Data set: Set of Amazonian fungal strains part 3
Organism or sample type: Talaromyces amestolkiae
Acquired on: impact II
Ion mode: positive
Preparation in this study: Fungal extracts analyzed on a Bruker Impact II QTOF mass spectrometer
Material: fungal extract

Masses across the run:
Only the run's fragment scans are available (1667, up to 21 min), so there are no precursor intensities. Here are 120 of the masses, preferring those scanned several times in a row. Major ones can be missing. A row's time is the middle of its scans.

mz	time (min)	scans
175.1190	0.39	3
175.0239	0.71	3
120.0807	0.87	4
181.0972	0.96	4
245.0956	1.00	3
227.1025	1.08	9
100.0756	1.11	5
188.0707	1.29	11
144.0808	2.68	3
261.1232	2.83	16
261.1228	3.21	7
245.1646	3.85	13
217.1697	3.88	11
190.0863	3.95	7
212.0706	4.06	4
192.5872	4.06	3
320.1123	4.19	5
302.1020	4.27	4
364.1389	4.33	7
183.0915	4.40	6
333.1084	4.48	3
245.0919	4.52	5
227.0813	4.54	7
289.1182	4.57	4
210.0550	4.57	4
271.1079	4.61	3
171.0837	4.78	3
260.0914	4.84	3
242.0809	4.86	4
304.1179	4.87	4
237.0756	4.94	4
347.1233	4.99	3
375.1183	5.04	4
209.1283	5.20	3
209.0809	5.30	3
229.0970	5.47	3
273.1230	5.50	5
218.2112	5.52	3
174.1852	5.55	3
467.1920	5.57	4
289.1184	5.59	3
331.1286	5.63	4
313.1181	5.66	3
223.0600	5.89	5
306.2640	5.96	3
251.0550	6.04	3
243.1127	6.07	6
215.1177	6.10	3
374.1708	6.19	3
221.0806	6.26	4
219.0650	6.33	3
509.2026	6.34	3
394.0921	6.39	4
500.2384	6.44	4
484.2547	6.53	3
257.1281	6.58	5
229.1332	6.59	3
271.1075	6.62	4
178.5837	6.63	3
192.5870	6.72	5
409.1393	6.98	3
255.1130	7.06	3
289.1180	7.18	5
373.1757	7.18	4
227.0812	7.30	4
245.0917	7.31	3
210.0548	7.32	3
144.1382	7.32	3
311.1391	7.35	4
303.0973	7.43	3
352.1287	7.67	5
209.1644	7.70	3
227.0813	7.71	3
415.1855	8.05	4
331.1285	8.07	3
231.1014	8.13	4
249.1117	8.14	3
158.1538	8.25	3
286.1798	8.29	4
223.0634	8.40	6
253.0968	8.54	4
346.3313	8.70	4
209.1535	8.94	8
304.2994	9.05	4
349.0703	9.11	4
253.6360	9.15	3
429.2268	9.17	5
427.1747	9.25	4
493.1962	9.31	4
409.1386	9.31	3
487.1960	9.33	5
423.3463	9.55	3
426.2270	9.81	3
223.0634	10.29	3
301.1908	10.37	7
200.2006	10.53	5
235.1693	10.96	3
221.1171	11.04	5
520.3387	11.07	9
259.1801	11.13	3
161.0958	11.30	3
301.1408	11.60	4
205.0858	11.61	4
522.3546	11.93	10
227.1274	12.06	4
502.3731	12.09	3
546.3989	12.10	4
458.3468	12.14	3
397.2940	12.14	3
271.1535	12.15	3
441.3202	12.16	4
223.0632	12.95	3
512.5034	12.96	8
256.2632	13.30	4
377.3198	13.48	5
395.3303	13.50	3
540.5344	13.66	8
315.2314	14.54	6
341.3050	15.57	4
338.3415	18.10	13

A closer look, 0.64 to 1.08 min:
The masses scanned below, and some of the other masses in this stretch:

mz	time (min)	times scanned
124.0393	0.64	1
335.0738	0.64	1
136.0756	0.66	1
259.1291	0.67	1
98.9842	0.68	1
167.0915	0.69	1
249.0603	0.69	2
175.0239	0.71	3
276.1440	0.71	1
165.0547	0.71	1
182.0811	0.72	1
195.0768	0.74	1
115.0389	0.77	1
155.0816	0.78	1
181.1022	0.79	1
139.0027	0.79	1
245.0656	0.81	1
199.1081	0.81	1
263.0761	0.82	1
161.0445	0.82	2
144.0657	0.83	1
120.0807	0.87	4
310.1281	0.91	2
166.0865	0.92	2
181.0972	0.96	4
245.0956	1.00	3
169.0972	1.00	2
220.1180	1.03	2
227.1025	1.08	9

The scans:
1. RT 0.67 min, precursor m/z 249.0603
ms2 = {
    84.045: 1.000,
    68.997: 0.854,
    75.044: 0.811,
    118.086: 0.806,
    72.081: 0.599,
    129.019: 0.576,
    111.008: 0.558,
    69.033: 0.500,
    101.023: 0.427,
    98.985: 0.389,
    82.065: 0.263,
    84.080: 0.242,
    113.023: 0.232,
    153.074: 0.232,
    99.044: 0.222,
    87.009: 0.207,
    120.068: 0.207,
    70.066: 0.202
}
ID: Losses from the precursor: C6H10O5 to 87.009, C6H12O6 to 68.997. Small ions: 113.023 C5H5O3+, 111.008 C5H3O3+, 101.023 C4H5O3+, 84.045 C4H6NO+, 75.044 C3H7O2+, 70.066 C4H8N+, 69.033 C4H5O+. No confident formula. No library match.

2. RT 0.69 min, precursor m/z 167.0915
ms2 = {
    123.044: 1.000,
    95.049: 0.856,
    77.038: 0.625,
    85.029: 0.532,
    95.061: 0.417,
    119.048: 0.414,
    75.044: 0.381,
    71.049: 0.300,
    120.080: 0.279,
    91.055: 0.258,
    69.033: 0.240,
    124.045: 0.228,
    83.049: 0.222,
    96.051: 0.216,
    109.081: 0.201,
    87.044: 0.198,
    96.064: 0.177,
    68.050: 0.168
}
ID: Small ions: 75.044 C3H7O2+. No confident formula. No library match.

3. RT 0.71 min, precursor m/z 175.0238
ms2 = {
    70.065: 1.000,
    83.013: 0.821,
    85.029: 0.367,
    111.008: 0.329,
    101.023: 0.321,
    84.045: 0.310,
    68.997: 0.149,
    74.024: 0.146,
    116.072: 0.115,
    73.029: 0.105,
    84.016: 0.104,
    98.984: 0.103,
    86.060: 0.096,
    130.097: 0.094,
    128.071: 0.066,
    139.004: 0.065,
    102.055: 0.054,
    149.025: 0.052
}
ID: Losses from the precursor: CH2O2 + H2O to 111.008, C2H2O3 to 101.023. Small ions: 111.008 C5H3O3+, 101.023 C4H5O3+, 85.029 C4H5O2+, 83.013 C4H3O2+. No confident formula. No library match.

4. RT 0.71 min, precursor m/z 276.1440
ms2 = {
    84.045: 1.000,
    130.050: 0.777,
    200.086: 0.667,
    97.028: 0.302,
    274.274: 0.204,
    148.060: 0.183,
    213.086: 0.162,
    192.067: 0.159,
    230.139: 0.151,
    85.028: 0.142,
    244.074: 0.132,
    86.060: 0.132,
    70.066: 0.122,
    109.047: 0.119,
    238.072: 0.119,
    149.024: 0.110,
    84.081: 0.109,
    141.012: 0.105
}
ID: C12H22NO6+; most likely C12H21NO6 as [M+H]+. No structure assigned. Estimated probability 0.79. Class: Carboxylic acids and derivatives.
Peaks:
70.066 C4H8N+
84.045 C4H6NO+ (loss of C8H16O5)
84.081 C5H10N+ (loss of C7H12O6)
85.028 C4H5O2+ (loss of C8H17NO4)
86.060 C4H8NO+ (loss of C8H14O5)
97.028 C5H5O2+ (loss of C7H17NO4)
130.050 C5H8NO3+ (loss of C7H14O3)
148.060 C5H10NO4+ (loss of C7H12O2)
149.024 C8H5O3+
230.139 C11H20NO4+ (loss of CH2O2)
Ranked candidates for C12H21NO6 [M+H]+:
2-(3-hydroxyheptanoylamino)pentanedioic acid, CCCCC(O)CC(=O)NC(CCC(=O)O)C(=O)O (in silico): 11%
other: 89%

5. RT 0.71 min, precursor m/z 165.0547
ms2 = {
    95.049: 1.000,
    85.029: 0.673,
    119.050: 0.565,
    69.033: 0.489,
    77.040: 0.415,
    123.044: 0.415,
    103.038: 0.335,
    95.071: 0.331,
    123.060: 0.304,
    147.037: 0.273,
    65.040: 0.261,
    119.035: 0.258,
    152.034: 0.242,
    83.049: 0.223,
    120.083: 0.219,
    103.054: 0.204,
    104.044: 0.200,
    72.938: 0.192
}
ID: Losses from the precursor: C2H2O to 123.044, CH2O2 to 119.050. Small ions: 123.044 C7H7O2+, 103.054 C8H7+, 95.049 C6H7O+, 83.049 C5H7O+. No confident formula. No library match.

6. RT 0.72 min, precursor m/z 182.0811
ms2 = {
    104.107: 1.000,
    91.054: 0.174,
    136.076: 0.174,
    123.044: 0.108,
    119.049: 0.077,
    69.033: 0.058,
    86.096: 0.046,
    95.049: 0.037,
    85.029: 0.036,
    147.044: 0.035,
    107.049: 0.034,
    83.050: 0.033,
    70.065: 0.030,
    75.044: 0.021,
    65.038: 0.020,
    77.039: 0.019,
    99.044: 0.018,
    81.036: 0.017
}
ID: C9H12NO3+; most likely C9H11NO3 as [M+H]+. No structure assigned. Some main peaks are unassigned, so the spectrum may be mixed.

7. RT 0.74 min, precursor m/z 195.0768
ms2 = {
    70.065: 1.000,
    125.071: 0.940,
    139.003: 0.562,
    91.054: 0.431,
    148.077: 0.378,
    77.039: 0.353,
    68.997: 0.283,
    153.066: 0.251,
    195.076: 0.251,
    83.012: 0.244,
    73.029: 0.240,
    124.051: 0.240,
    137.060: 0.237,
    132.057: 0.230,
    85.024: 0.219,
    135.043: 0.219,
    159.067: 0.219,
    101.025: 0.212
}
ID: The ion is C9H11N2O3+. This scan alone may not settle the call. Estimated probability 0.96.
Peaks:
68.997 C3HO2+ (loss of C6H10N2O)
70.065 C4H8N+ (loss of C5H3NO3)
73.029 C3H5O2+ (loss of C6H6N2O)
77.039 C6H5+ (loss of C3H6N2O3)
83.012 C4H3O2+ (loss of C5H8N2O)
91.054 C7H7+ (loss of C2H4N2O3)
124.051 C7H8O2+•
125.071 C6H9N2O+ (loss of C3H2O2)
137.060 C8H9O2+ (loss of CH2N2O)
153.066 C7H9N2O2+ (loss of C2H2O)
195.076 C9H11N2O3+ (precursor)

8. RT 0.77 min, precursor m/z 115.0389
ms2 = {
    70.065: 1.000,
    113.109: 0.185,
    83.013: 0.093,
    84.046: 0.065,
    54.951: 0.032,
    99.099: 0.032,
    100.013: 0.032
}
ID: Small ions: 83.013 C4H3O2+. No confident formula. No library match.

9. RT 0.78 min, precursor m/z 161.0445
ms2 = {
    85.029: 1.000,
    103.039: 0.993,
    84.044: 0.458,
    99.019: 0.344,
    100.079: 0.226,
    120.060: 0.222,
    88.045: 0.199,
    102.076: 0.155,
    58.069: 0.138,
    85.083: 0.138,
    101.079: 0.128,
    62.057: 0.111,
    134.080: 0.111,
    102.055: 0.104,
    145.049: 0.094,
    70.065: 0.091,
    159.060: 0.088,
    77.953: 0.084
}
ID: The ion is C6H9O5+. Some main peaks are unassigned, so the spectrum may be mixed.

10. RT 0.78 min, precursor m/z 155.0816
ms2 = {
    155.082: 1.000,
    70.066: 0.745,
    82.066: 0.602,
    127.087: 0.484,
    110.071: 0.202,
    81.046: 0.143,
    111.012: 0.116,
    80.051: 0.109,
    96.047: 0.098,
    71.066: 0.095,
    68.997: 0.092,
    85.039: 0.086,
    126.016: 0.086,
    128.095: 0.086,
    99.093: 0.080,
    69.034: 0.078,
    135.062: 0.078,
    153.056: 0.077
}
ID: The ion is C7H11N2O2+. Estimated probability 0.99. Class: Carboxylic acids and derivatives.
Peaks:
68.997 C3HO2+ (loss of C4H10N2)
69.034 C4H5O+ (loss of C3H6N2O)
70.066 C4H8N+ (loss of C3H3NO2)
82.066 C5H8N+ (loss of C2H3NO2)
85.039 C3H5N2O+ (loss of C4H6O)
127.087 C6H11N2O+ (loss of CO)
155.082 C7H11N2O2+ (precursor)
Ranked candidates for C7H10N2O2 [M+H]+:
Cyclo-prolylglycine, O=C1NCC(=O)N2CCCC12: 26%
3-propan-2-ylidenepiperazine-2,5-dione, CC(C)=C1NC(=O)CNC1=O: 5%
3-prop-2-enylpiperazine-2,5-dione, C=CCC1NC(=O)CNC1=O: 3%
other: 66%

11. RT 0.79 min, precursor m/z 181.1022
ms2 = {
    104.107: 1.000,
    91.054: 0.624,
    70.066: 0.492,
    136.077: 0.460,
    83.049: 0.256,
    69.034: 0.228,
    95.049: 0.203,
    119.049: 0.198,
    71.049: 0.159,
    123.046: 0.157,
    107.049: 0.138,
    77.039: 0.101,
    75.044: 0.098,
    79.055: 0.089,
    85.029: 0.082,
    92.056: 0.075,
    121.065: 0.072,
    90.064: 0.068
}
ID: The ion at 91.054 would be the monomer if this is a proton-bound dimer. Small ions: 104.107 C5H14NO+, 77.039 C6H5+, 75.044 C3H7O2+. No confident formula. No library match.

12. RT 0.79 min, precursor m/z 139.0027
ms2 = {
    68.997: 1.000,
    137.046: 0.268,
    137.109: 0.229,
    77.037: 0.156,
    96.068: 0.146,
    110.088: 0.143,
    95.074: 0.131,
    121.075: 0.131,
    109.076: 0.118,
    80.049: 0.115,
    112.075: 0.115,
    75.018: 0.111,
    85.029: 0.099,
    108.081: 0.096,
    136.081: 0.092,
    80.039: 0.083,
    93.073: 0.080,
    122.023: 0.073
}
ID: Tentative composition C6H3O4+. Some main peaks are unassigned, so the spectrum may be mixed.

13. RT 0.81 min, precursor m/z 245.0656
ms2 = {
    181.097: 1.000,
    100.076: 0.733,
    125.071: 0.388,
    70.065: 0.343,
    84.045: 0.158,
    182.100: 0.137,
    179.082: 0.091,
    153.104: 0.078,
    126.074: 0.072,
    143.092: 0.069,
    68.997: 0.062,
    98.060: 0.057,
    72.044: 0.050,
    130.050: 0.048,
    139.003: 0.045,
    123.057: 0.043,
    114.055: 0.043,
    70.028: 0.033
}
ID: Small ions: 125.071 C6H9N2O+, 98.060 C5H8NO+, 84.045 C4H6NO+, 72.044 C3H6NO+, 70.065 C4H8N+. No confident formula. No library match.

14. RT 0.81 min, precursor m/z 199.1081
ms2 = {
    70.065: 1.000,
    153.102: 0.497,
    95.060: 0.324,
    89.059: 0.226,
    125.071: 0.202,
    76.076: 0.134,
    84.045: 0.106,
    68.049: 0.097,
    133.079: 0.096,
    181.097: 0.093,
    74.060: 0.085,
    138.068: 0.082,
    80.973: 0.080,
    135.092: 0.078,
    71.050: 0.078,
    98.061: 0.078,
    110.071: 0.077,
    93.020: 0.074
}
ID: Tentative composition C9H15N2O3+. Estimated probability 0.83.
Peaks:
68.049 C4H6N+ (loss of C5H9NO3)
70.065 C4H8N+ (loss of C5H7NO3)
71.050 C4H7O+ (loss of C5H8N2O2)
74.060 C3H8NO+ (loss of C6H7NO2)
76.076 C3H10NO+ (loss of C6H5NO2)
84.045 C4H6NO+ (loss of C5H9NO2)
89.059 C4H9O2+ (loss of C5H6N2O)
95.060 C5H7N2+ (loss of C4H8O3)
125.071 C6H9N2O+ (loss of C3H6O2)
135.092 C8H11N2+ (loss of CH2O2 + H2O)
153.102 C8H13N2O+ (loss of CH2O2)
181.097 C9H13N2O2+ (loss of H2O)

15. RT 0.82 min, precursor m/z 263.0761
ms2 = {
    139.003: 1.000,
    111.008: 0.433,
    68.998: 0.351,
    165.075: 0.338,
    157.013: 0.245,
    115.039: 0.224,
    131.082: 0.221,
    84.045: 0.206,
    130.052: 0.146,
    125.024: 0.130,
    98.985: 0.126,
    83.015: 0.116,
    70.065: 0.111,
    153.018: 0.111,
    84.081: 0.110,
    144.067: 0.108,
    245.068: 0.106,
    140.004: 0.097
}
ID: Small ions: 131.082 C5H11N2O2+, 125.024 C6H5O3+, 115.039 C5H7O3+, 111.008 C5H3O3+, 84.081 C5H10N+, 84.045 C4H6NO+, 70.065 C4H8N+. No confident formula. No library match.

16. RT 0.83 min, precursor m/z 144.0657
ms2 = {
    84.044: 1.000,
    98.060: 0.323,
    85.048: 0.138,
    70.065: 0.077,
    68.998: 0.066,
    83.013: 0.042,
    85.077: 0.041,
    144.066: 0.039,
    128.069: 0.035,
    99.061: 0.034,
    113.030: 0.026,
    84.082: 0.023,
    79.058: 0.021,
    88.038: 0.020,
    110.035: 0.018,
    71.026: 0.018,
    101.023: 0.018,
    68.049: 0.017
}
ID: Tentative composition C6H10NO3+. This ion alone may not settle the call. Estimated probability 0.63.
Peaks:
70.065 C4H8N+ (loss of C2H2O3)
83.013 C4H3O2+ (loss of C2H7NO)
84.044 C4H6NO+ (loss of C2H4O2)
98.060 C5H8NO+ (loss of CH2O2)
144.066 C6H10NO3+ (precursor)

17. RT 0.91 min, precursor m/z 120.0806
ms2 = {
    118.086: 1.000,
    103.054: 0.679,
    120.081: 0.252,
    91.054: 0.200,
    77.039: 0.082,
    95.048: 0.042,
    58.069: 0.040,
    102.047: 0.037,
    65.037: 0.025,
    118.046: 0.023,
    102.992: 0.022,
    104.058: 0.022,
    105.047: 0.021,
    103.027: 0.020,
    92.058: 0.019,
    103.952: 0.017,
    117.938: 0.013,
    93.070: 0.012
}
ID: The ion is C8H10N+.

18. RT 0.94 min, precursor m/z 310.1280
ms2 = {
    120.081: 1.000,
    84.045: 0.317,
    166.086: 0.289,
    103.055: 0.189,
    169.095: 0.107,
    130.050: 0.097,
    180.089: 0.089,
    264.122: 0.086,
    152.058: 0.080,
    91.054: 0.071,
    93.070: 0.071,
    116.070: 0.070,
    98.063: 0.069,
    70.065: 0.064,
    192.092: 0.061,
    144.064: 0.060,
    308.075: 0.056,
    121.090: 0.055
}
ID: C15H20NO6+; most likely C15H19NO6 as [M+H]+. No structure assigned. Estimated probability 0.83. Class: Carboxylic acids and derivatives.
Peaks:
70.065 C4H8N+
84.045 C4H6NO+
91.054 C7H7+
93.070 C7H9+
116.070 C5H10NO2+ (loss of C10H10O4)
120.081 C8H10N+ (loss of C7H10O6)
130.050 C5H8NO3+ (loss of C10H12O3)
166.086 C9H12NO2+ (loss of C6H8O4)

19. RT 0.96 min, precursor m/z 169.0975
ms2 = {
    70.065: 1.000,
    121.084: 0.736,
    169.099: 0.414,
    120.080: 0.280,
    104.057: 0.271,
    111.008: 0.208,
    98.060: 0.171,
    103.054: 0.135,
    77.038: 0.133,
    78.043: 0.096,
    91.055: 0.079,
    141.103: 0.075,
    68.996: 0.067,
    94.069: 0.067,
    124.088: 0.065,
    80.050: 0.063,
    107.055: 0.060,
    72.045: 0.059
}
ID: C8H13N2O2+; most likely C8H12N2O2 as [M+H]+. No structure assigned.

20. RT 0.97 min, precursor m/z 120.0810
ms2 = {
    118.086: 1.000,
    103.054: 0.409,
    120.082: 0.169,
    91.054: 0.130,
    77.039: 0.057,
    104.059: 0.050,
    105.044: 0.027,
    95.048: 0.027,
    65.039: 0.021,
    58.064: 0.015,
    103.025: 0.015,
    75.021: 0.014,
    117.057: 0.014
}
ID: The ion is C8H10N+. May be an in-source fragment. Some main peaks are unassigned, so the spectrum may be mixed.

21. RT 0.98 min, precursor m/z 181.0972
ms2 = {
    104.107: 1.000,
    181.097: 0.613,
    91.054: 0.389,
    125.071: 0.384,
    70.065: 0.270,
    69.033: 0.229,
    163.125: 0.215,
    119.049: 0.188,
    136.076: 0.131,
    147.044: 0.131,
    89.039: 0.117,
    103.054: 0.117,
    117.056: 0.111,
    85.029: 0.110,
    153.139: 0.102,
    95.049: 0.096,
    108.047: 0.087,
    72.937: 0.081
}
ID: Tentative composition C9H13N2O2+. May be an in-source fragment. Estimated probability 0.86.
Peaks:
69.033 C4H5O+ (loss of C5H8N2O)
70.065 C4H8N+ (loss of C5H5NO2)
85.029 C4H5O2+ (loss of C5H8N2)
89.039 C7H5+ (loss of C2H8N2O2)
91.054 C7H7+ (loss of C2H6N2O2)
95.049 C6H7O+ (loss of C3H6N2O)
103.054 C8H7+ (loss of CH6N2O2)
119.049 C8H7O+ (loss of CH6N2O)
125.071 C6H9N2O+ (loss of C3H4O)
136.076 C8H10NO+ (loss of CH3NO)
181.097 C9H13N2O2+ (precursor)

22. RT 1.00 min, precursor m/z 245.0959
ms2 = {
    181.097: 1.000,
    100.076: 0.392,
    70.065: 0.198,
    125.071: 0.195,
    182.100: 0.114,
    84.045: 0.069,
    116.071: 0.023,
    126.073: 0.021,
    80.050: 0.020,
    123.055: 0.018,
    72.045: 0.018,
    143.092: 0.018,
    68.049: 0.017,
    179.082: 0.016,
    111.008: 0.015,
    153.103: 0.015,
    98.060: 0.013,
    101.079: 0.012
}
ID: Tentatively Cyclo(L-Pro-OMet), C[S+]([O-])CCC1NC(=O)C2CCCN2C1=O or a related isomer (C10H16N2O3S, [M+H]+). Estimated probability 0.62. Class: Carboxylic acids and derivatives.
Peaks:
70.065 C4H8N+ (loss of C6H9NO3S)
84.045 C4H6NO+ (loss of C6H11NO2S)
100.076 C5H10NO+ (loss of C5H7NO2S)
125.071 C6H9N2O+ (loss of C4H8O2S)
181.097 C9H13N2O2+ (loss of CH4OS)

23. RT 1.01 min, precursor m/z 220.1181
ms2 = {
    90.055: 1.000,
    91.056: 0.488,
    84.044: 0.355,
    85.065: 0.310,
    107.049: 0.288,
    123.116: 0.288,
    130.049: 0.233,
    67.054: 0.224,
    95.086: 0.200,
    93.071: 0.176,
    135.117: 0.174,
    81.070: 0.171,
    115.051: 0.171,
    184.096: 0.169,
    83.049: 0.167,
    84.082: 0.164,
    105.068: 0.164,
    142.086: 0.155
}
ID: Tentative composition C9H18NO5+. Estimated probability 0.68.
Peaks:
67.054 C5H7+ (loss of C4H11NO5)
81.070 C6H9+ (loss of C3H9NO5)
83.049 C5H7O+ (loss of C4H11NO4)
84.044 C4H6NO+ (loss of C5H12O4)
85.065 C5H9O+ (loss of C4H9NO4)
90.055 C3H8NO2+ (loss of C6H10O3)
93.071 C7H9+
95.086 C7H11+ (loss of C2H7NO5)
107.049 C7H7O+
130.049 C5H8NO3+ (loss of C4H10O2)
142.086 C7H12NO2+ (loss of C2H6O3)
Ranked candidates for C9H17NO5 [M+H]+:
pantothenic acid, CC(C)(CO)C(O)C(=O)NCCC(=O)O: 35%
other: 65%

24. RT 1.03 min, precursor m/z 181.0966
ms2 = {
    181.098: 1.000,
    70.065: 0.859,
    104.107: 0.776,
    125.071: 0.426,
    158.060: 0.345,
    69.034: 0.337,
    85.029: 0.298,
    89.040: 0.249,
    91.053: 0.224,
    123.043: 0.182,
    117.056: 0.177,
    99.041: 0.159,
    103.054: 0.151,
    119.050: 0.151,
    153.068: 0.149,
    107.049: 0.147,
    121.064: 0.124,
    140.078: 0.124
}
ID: Tentative composition C9H13N2O2+. May be an in-source fragment.

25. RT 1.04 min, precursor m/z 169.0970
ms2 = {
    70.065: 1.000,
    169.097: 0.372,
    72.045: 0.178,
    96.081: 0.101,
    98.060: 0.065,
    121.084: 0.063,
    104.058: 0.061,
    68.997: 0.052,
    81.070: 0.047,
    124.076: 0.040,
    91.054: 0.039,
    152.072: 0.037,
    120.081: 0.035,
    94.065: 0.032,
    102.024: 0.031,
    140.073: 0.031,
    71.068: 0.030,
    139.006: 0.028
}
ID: Tentatively Cyclo(-Ala-Pro), CC1N=C(O)C2CCCN2C1=O (C8H12N2O2, [M+H]+). Estimated probability 0.68.
Peaks:
68.997 C3HO2+ (loss of C5H12N2)
70.065 C4H8N+ (loss of C4H5NO2)
72.045 C3H6NO+ (loss of C5H7NO)
81.070 C6H9+ (loss of C2H4N2O2)
96.081 C6H10N+ (loss of C2H3NO2)
98.060 C5H8NO+ (loss of C3H5NO)
169.097 C8H13N2O2+ (precursor)
Ranked candidates for C8H12N2O2 [M+H]+:
Cyclo(-Ala-Pro), CC1N=C(O)C2CCCN2C1=O: 68%
other: 32%

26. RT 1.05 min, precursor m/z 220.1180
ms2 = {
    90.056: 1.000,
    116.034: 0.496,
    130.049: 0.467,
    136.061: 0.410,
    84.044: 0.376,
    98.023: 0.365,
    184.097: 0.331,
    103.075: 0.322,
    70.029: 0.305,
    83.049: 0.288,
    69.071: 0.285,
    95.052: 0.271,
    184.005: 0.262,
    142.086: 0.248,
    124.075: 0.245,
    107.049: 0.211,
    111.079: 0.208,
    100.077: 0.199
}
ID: [M+H]+ of C9H17NO5, probably pantothenic acid, CC(C)(CO)C(O)C(=O)NCCC(=O)O. Estimated probability 0.78.
Peaks:
69.071 C5H9+ (loss of C4H9NO5)
70.029 C3H4NO+ (loss of C6H14O4)
83.049 C5H7O+ (loss of C4H11NO4)
84.044 C4H6NO+ (loss of C5H12O4)
90.056 C3H8NO2+ (loss of C6H10O3)
98.023 C4H4NO2+
100.077 C5H10NO+ (loss of C4H8O4)
103.075 C5H11O2+ (*C(O)C(C)(C)CO)
107.049 C7H7O+
116.034 C4H6NO3+ (*C(=O)NCCC(=O)O)
124.075 C7H10NO+
136.061 C4H10NO4+ (loss of C5H8O)
142.086 C7H12NO2+ (loss of C2H6O3)
184.097 C9H14NO3+ (loss of 2 H2O)
Ranked candidates for C9H17NO5 [M+H]+:
pantothenic acid, CC(C)(CO)C(O)C(=O)NCCC(=O)O: 78%
CC(C)(CO)C(O)C(=O)OCCC(N)=O: 4%
other: 18%

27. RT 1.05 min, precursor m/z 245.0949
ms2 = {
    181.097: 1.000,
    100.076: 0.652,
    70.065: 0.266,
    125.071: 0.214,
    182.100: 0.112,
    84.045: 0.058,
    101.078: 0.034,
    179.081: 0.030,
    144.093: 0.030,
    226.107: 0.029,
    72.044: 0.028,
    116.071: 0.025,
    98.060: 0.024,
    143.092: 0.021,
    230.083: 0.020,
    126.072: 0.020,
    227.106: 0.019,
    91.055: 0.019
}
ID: Tentatively Cyclo(L-Pro-OMet), C[S+]([O-])CCC1NC(=O)C2CCCN2C1=O or a related isomer (C10H16N2O3S, [M+H]+). Estimated probability 0.61. Class: Carboxylic acids and derivatives.
Peaks:
70.065 C4H8N+ (loss of C6H9NO3S)
84.045 C4H6NO+ (loss of C6H11NO2S)
100.076 C5H10NO+ (loss of C5H7NO2S)
125.071 C6H9N2O+ (loss of C4H8O2S)
181.097 C9H13N2O2+ (loss of CH4OS)

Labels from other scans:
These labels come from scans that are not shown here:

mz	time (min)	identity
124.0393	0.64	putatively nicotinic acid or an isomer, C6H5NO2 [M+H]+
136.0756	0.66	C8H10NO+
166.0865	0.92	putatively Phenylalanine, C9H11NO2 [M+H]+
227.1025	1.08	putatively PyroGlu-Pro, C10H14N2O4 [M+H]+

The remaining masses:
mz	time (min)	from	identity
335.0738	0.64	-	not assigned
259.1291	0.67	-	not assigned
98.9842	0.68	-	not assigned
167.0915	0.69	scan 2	not assigned
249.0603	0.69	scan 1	not assigned
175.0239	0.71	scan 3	not assigned
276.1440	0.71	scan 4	probably C12H21NO6 [M+H]+
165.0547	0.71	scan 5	not assigned
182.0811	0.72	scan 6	probably C9H11NO3 [M+H]+ (the spectrum may be mixed)
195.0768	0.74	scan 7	probably C9H11N2O3+
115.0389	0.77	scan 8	not assigned
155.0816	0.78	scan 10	C7H11N2O2+
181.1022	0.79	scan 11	not assigned
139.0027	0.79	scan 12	tentatively C6H3O4+ (the spectrum may be mixed)
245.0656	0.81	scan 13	not assigned
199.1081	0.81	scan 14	tentatively C9H15N2O3+
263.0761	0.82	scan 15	not assigned
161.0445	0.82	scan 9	probably C6H9O5+ (the spectrum may be mixed)
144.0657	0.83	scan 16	tentatively C6H10NO3+
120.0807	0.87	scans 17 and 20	probably C8H10N+
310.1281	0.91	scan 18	probably C15H19NO6 [M+H]+
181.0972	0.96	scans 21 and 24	tentatively C9H13N2O2+
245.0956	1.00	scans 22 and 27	tentatively Cyclo(L-Pro-OMet) or an isomer, C10H16N2O3S [M+H]+
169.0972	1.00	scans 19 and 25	tentatively Cyclo(-Ala-Pro), C8H12N2O2 [M+H]+
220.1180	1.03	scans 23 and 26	likely pantothenic acid, C9H17NO5 [M+H]+